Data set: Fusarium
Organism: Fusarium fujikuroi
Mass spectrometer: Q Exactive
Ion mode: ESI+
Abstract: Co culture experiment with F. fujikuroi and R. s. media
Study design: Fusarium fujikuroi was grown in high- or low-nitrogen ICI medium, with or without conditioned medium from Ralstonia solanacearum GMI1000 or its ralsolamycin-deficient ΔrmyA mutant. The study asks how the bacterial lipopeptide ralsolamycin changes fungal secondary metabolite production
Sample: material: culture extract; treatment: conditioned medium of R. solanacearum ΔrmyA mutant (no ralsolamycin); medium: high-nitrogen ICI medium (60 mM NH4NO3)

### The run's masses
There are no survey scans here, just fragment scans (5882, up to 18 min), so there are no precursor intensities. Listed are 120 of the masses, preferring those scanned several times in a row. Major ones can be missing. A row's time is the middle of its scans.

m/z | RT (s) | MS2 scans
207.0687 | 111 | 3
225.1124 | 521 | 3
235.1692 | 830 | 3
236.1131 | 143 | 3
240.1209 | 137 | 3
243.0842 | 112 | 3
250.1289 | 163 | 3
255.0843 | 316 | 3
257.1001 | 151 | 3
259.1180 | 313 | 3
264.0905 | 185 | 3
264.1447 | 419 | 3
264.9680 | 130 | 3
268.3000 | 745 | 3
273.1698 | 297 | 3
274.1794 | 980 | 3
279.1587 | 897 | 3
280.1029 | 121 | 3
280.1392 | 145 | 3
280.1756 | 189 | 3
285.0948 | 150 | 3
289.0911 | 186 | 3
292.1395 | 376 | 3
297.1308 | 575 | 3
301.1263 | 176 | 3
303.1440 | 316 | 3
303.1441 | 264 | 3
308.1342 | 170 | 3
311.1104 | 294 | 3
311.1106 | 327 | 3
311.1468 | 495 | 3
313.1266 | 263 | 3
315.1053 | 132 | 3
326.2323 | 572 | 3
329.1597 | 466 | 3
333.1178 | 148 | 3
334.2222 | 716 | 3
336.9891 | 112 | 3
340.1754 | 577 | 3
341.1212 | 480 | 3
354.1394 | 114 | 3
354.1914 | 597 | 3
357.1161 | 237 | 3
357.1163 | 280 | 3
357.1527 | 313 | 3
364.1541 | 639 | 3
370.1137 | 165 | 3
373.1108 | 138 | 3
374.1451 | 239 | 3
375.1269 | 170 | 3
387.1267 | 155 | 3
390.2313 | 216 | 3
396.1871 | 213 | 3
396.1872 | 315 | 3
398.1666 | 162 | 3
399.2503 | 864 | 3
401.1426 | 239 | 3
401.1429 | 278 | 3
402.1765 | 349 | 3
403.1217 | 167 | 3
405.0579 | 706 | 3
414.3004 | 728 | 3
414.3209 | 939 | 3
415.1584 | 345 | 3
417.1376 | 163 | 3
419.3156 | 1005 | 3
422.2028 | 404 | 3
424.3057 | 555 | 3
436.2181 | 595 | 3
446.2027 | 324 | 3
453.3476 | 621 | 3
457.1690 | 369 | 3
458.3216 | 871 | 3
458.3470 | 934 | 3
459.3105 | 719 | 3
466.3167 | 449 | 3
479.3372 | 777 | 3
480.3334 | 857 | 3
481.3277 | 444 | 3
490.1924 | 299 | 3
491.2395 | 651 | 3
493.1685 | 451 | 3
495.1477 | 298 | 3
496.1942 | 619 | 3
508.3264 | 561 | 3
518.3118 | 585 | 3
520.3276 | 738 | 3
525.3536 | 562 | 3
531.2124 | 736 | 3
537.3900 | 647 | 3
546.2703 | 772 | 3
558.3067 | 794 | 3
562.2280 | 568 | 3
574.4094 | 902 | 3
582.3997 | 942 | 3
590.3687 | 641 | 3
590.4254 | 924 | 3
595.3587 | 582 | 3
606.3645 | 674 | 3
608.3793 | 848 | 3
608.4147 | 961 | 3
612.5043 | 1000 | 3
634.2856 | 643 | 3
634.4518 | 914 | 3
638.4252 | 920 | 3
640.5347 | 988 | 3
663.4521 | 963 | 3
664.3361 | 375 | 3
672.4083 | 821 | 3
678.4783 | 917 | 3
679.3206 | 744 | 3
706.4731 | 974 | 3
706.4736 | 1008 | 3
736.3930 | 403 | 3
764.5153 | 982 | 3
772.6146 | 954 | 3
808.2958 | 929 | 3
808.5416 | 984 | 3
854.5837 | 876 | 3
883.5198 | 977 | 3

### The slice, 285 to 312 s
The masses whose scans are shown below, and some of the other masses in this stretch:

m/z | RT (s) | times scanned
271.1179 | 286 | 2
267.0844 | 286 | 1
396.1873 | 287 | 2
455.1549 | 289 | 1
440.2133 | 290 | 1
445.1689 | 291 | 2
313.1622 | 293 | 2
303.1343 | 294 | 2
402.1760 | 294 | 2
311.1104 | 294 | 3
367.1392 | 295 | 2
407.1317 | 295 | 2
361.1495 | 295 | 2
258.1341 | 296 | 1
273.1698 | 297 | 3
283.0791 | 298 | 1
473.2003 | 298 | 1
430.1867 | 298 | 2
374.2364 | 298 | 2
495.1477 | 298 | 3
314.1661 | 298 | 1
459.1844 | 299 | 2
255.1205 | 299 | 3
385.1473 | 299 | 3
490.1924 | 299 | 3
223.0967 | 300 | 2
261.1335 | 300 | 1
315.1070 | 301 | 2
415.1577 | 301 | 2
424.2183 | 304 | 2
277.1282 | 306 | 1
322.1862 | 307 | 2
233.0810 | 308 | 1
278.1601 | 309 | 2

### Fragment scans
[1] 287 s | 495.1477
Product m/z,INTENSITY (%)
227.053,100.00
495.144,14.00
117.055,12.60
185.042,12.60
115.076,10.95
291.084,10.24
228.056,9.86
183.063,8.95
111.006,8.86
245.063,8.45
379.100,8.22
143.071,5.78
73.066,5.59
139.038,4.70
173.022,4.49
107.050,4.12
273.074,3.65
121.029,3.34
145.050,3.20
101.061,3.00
C21H28NaO12+; most likely C21H28O12 as [M+Na]+. No structure assigned.
Peaks:
73.066: C4H9O+
107.050: C7H7O+
111.006: C3H4NaO3+
115.076: C6H11O2+
117.055: C5H9O3+
139.038: C5H8NaO3+
173.022: C8H6NaO3+
183.063: C7H12NaO4+
185.042: C6H10NaO5+
227.053: C8H12NaO6+
245.063: C8H14NaO7+
291.084: C13H16NaO6+
379.100: C16H20NaO9+ (loss of C5H8O3)
495.144: precursor

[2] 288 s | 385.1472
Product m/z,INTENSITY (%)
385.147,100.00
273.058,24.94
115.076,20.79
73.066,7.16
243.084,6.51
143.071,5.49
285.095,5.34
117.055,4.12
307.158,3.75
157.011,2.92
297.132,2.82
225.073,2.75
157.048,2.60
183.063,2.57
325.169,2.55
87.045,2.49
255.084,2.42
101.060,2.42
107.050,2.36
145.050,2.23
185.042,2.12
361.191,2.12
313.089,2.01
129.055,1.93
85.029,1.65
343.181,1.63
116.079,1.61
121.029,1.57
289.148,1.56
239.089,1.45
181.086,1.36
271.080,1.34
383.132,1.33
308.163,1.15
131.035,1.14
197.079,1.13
C16H26NaO9+; most likely C16H26O9 as [M+Na]+. No structure assigned. Another ion of the same compound would help confirm this.
Peaks:
73.066: C4H9O+
85.029: C4H5O2+
87.045: C4H7O2+
101.060: C5H9O2+
107.050: C7H7O+
115.076: C6H11O2+
117.055: C5H9O3+
121.029: C7H5O2+
129.055: C6H9O3+
131.035: C5H7O4+
145.050: C6H9O4+
157.011: C4H6NaO5+
157.048: C5H10NaO4+
181.086: C10H13O3+
183.063: C7H12NaO4+
185.042: C6H10NaO5+
197.079: C8H14NaO4+ (loss of C8H12O5)
225.073: C9H14NaO5+ (loss of C7H12O4)
239.089: C10H16NaO5+ (loss of C6H10O4)
243.084: C9H16NaO6+ (loss of C7H10O3)
255.084: C10H16NaO6+ (loss of C6H10O3)
271.080: C10H16NaO7+ (loss of C6H10O2)
273.058: C9H14NaO8+ (loss of C7H12O)
285.095: C11H18NaO7+ (loss of C5H8O2)
297.132: C13H22NaO6+ (loss of C3H4O3)
313.089: C12H18NaO8+ (loss of C4H8O)
385.147: precursor

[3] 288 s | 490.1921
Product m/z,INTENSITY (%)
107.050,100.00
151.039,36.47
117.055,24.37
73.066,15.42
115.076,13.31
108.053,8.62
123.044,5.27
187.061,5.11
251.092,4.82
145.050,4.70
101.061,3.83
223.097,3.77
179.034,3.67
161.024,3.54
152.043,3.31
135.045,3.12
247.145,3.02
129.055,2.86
Elutes with scan 1, and the two masses fit one molecule, C21H28O12, as [M+Na]+ there and [M+NH4]+ here. So this ion is probably C21H32NO12+.
Peaks:
73.066: C4H9O+
107.050: C7H7O+
115.076: C6H11O2+
117.055: C5H9O3+
123.044: C7H7O2+
145.050: C6H9O4+
151.039: C8H7O3+
187.061: C8H11O5+
251.092: C13H15O5+

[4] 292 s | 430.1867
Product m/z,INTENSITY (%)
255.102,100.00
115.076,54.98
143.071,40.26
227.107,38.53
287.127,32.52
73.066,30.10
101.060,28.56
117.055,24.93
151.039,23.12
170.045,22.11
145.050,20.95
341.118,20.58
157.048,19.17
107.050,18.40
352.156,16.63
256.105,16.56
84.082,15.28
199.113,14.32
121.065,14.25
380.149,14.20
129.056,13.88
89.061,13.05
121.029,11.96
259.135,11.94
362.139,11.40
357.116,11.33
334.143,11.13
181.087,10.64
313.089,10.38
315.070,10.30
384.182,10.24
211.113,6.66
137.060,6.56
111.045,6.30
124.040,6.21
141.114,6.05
C23H28NO7+; most likely C23H27NO7 as [M+H]+. No structure assigned.
Peaks:
73.066: C4H9O+
84.082: C5H10N+
89.061: C4H9O2+
101.060: C5H9O2+
107.050: C7H7O+
111.045: C6H7O2+
115.076: C6H11O2+
117.055: C5H9O3+
121.029: C7H5O2+
121.065: C8H9O+
124.040: C6H6NO2+
129.056: C6H9O3+
137.060: C8H9O2+
145.050: C6H9O4+
151.039: C8H7O3+
170.045: C7H8NO4+
181.087: C10H13O3+
199.113: C14H15O+
211.113: C15H15O+
227.107: C15H15O2+
255.102: C16H15O3+ (loss of C7H13NO4)
259.135: C16H19O3+ (loss of C7H9NO4)
287.127: C17H19O4+ (loss of C6H9NO3)
313.089: C21H13O3+
334.143: C21H20NO3+
341.118: C23H17O3+
352.156: C21H22NO4+ (loss of C2H6O3)
362.139: C22H20NO4+
380.149: C22H22NO5+
384.182: C22H26NO5+ (loss of CH2O2)

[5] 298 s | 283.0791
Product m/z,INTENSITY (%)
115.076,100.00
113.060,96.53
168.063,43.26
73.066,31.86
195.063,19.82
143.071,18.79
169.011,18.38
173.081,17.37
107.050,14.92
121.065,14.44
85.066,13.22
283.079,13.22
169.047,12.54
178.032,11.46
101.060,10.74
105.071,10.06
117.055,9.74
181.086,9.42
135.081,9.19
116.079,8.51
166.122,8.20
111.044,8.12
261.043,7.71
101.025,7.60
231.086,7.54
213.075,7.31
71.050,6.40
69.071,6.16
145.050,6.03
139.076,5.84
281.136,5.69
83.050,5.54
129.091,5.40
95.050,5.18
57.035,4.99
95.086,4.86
Ion formula probably C11H16NaO7+. Another ion of the same compound would help confirm this.
Peaks:
57.035: C3H5O+
69.071: C5H9+
71.050: C4H7O+
73.066: C4H9O+
83.050: C5H7O+
85.066: C5H9O+ (loss of C6H7NaO6)
95.050: C6H7O+ (loss of C5H9NaO6)
95.086: C7H11+ (loss of C4H5NaO7)
101.025: C4H5O3+ (loss of C7H11NaO4)
101.060: C5H9O2+ (loss of C6H7NaO5)
105.071: C8H9+ (loss of C3H7NaO7)
107.050: C7H7O+ (loss of C4H9NaO6)
111.044: C6H7O2+ (loss of C5H9NaO5)
113.060: C6H9O2+ (loss of C5H7NaO5)
115.076: C6H11O2+ (loss of C5H5NaO5)
117.055: C5H9O3+ (loss of C6H7NaO4)
121.065: C8H9O+ (loss of C3H7NaO6)
129.091: C7H13O2+ (loss of C4H3NaO5)
135.081: C9H11O+ (loss of C2H5NaO6)
139.076: C8H11O2+ (loss of C3H5NaO5)
145.050: C6H9O4+ (loss of C5H7NaO3)
169.011: C5H6NaO5+ (loss of C6H10O2)
169.047: C6H10NaO4+ (loss of C5H6O3)
173.081: C8H13O4+ (loss of C3H3NaO3)
181.086: C10H13O3+ (loss of CH3NaO4)
195.063: C8H12NaO4+ (loss of C3H4O3)
283.079: precursor

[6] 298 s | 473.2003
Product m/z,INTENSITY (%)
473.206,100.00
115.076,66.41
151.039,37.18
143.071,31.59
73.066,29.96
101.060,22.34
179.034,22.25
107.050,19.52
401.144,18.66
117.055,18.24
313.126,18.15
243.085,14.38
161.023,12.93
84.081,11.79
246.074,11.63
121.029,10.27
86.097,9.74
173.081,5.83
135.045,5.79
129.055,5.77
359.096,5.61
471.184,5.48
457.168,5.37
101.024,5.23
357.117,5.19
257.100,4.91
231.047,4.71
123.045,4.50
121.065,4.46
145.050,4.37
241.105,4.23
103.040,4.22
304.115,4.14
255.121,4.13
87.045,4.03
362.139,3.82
Fragments with one fitting formula: 117.055 C5H9O3+, 107.050 C7H7O+, 103.040 C4H7O3+, 101.024 C4H5O3+, 87.045 C4H7O2+, 86.097 C5H12N+, 84.081 C5H10N+, 73.066 C4H9O+.

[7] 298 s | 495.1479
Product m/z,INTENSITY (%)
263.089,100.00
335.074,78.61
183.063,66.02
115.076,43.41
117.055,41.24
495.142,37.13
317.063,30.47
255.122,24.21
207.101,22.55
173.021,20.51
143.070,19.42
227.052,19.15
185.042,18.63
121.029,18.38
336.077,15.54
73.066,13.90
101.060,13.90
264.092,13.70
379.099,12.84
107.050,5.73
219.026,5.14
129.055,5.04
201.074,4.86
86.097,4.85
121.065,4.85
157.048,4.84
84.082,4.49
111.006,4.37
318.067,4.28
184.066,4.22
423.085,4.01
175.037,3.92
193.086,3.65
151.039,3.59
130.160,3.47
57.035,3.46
C21H28NaO12+; most likely C21H28O12 as [M+Na]+. No structure assigned.
Peaks:
73.066: C4H9O+
101.060: C5H9O2+
107.050: C7H7O+
111.006: C3H4NaO3+
115.076: C6H11O2+
117.055: C5H9O3+
121.029: C7H5O2+
121.065: C8H9O+
129.055: C6H9O3+
157.048: C5H10NaO4+
173.021: C8H6NaO3+
183.063: C7H12NaO4+
185.042: C6H10NaO5+
201.074: C7H14NaO5+
219.026: C9H8NaO5+
227.052: C8H12NaO6+
263.089: C12H16NaO5+
317.063: C14H14NaO7+ (loss of C7H14O5)
335.074: C14H16NaO8+ (loss of C7H12O4)
379.099: C16H20NaO9+ (loss of C5H8O3)

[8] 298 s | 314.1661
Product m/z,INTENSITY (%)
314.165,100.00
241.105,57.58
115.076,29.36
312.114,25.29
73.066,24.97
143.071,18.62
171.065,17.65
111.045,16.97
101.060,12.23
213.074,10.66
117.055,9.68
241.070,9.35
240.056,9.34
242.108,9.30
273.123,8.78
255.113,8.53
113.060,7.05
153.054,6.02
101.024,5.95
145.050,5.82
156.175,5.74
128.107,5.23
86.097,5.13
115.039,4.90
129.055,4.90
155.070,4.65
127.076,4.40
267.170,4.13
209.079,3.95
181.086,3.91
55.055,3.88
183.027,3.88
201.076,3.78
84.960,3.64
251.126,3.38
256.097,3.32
C14H26NaO6+; most likely C14H26O6 as [M+Na]+. No structure assigned. What was isolated is the M+1 isotope of that ion.

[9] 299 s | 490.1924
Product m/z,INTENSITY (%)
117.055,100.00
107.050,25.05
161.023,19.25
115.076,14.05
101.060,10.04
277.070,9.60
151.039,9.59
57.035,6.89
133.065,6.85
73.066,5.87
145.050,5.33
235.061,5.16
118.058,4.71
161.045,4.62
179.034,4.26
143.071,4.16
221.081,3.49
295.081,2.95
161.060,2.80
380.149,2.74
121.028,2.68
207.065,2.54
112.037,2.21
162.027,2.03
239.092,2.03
Comes out with scan 1, and the two masses fit one molecule, C21H28O12, as [M+Na]+ there and [M+NH4]+ here. The ion is then C21H32NO12+.
Peaks:
57.035: C3H5O+
73.066: C4H9O+
101.060: C5H9O2+
107.050: C7H7O+
115.076: C6H11O2+
117.055: C5H9O3+
133.065: C9H9O+
145.050: C6H9O4+
151.039: C8H7O3+
161.023: C9H5O3+
161.045: C6H9O5+
179.034: C9H7O4+
235.061: C12H11O5+

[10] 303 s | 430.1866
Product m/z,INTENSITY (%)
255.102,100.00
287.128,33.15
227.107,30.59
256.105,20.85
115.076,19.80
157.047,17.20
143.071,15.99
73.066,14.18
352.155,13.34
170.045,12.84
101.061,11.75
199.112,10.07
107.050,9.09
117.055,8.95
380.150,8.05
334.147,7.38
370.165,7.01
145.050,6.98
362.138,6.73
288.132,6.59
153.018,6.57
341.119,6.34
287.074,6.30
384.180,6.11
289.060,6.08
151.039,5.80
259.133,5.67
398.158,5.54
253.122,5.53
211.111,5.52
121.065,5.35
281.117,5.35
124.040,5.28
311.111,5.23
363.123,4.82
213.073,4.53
C23H28NO7+; most likely C23H27NO7 as [M+H]+. No structure assigned.
Peaks:
73.066: C4H9O+
101.061: C5H9O2+
107.050: C7H7O+
115.076: C6H11O2+
117.055: C5H9O3+
121.065: C8H9O+
124.040: C6H6NO2+
145.050: C6H9O4+
151.039: C8H7O3+
153.018: C7H5O4+
170.045: C7H8NO4+
199.112: C14H15O+
227.107: C15H15O2+
253.122: C17H17O2+ (loss of C6H11NO5)
255.102: C16H15O3+ (loss of C7H13NO4)
259.133: C16H19O3+ (loss of C7H9NO4)
281.117: C18H17O3+ (loss of C5H11NO4)
287.128: C17H19O4+ (loss of C6H9NO3)
334.147: C21H20NO3+
341.119: C23H17O3+
352.155: C21H22NO4+ (loss of C2H6O3)
363.123: C22H19O5+
370.165: C21H24NO5+ (loss of C2H4O2)
380.150: C22H22NO5+
384.180: C22H26NO5+ (loss of CH2O2)

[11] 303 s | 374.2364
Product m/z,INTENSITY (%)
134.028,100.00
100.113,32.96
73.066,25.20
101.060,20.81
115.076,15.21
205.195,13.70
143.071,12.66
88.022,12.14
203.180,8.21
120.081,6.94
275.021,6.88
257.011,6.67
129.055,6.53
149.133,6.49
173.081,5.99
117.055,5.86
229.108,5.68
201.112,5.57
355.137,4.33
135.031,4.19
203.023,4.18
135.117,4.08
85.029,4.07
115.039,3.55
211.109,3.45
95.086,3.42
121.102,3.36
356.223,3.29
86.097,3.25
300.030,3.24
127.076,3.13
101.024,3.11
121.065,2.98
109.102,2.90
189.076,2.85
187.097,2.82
Ion formula probably C19H36NO4S+.
Peaks:
73.066: C4H9O+
85.029: C4H5O2+
88.022: C3H6NS+
100.113: C6H14N+
101.060: C5H9O2+
115.076: C6H11O2+
117.055: C5H9O3+
120.081: C8H10N+
129.055: C6H9O3+
134.028: C4H8NO2S+
135.117: C10H15+
149.133: C11H17+
173.081: C8H13O4+
201.112: C10H17O4+ (loss of C9H19NS)
203.180: C15H23+
205.195: C15H25+ (loss of C4H11NO4S)

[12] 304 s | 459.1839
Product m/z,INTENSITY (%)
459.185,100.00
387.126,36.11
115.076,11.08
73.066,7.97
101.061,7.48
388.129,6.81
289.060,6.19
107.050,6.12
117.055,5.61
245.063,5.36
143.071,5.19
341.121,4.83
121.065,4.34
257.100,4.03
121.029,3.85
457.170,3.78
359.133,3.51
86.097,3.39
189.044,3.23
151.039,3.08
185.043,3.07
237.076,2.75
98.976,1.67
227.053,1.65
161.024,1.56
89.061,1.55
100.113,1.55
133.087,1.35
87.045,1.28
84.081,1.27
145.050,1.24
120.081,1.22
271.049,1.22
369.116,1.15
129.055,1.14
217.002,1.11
Fragments with one fitting formula: 117.055 C5H9O3+, 107.050 C7H7O+, 101.061 C5H9O2+, 86.097 C5H12N+, 73.066 C4H9O+.

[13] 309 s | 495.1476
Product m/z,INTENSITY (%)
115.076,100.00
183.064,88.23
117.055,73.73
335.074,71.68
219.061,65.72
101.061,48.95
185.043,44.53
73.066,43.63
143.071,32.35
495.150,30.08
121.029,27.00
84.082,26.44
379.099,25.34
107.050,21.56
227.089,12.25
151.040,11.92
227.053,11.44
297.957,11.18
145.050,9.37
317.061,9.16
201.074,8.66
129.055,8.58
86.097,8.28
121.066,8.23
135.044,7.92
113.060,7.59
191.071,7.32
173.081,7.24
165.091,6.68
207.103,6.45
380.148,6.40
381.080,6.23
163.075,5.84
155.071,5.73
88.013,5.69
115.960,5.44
Fragments with one fitting formula: 121.066 C8H9O+, 117.055 C5H9O3+, 101.061 C5H9O2+, 86.097 C5H12N+, 84.082 C5H10N+, 73.066 C4H9O+.

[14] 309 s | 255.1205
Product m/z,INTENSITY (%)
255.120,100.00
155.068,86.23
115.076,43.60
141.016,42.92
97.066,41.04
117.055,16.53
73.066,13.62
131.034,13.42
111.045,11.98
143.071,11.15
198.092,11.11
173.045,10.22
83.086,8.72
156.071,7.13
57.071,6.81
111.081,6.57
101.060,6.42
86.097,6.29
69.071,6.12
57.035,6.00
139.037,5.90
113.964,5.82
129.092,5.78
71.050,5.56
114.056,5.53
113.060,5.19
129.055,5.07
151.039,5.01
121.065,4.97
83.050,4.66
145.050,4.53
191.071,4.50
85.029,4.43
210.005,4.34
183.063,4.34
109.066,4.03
Fragments with one fitting formula: 117.055 C5H9O3+, 101.060 C5H9O2+, 97.066 C6H9O+, 86.097 C5H12N+, 85.029 C4H5O2+, 83.086 C6H11+, 83.050 C5H7O+, 73.066 C4H9O+, 71.050 C4H7O+, 69.071 C5H9+, 57.071 C4H9+, 57.035 C3H5O+.

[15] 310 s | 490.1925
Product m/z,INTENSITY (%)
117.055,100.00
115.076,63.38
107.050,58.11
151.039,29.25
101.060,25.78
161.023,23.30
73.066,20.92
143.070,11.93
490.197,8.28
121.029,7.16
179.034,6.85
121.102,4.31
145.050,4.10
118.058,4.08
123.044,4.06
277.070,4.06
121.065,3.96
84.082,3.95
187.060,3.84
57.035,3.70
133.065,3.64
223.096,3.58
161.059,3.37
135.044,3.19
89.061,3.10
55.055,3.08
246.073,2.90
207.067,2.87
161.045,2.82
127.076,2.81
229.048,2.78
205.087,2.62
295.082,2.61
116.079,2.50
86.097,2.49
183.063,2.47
This mass peaks at the same time as that of scan 1, and together they fit one molecule, C21H28O12, as [M+Na]+ there and [M+NH4]+ here. Going by this scan only: Candidate ion formulas, none certain: C21H32NO12+, score 0.70. The first would be C21H28O12 as [M+NH4]+. If C21H32NO12+: peaks explained: 179.034 C9H7O4+, 161.023 C9H5O3+, 151.039 C8H7O3+, 145.050 C6H9O4+, 123.044 C7H7O2+, 121.102 C9H13+, 121.029 C7H5O2+, 117.055 C5H9O3+, 115.076 C6H11O2+, 107.050 C7H7O+, 101.060 C5H9O2+, 73.066 C4H9O+.

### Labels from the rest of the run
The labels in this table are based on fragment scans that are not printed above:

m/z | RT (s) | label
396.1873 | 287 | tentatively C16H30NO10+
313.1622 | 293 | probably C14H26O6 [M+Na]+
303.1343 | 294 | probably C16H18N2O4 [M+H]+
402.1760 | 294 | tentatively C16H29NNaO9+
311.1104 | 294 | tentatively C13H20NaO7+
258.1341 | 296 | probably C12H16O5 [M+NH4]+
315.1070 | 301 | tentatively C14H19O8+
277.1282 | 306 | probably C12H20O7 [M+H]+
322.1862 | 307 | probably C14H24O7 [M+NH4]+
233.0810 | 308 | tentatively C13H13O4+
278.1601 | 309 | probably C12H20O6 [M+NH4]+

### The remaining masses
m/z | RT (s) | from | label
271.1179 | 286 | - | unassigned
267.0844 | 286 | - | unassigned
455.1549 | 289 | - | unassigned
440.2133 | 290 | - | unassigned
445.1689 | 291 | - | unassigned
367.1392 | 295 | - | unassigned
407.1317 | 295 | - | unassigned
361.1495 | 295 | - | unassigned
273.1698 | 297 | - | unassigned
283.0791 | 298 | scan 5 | tentatively C11H16NaO7+
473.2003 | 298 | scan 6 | unassigned
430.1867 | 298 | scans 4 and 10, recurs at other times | probably C23H27NO7 [M+H]+ (perhaps background, or a peak's tail)
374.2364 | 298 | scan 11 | tentatively C19H36NO4S+
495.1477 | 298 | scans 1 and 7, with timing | probably [M+Na]+ of the molecule that gives 490.1924 (C21H28O12)
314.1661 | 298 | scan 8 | perhaps an isotope peak of C14H26NaO6+
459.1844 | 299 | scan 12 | unassigned
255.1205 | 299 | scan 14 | unassigned
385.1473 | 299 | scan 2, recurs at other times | probably C16H26O9 [M+Na]+ (perhaps background, or a peak's tail)
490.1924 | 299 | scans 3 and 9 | probably C21H28O12 [M+NH4]+
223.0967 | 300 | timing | probably [M+H-H2O]+ of the molecule that gives 258.1341 (C12H16O5)
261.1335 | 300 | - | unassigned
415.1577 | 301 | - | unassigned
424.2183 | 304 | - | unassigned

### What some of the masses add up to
- At 296 s, 2 masses probably come from one molecule, C12H16O5: 258.1341 [M+NH4]+ and 223.0967 [M+H-H2O]+.
- At 299 s, 2 masses probably come from one molecule, C21H28O12: 490.1924 [M+NH4]+ and 495.1477 [M+Na]+.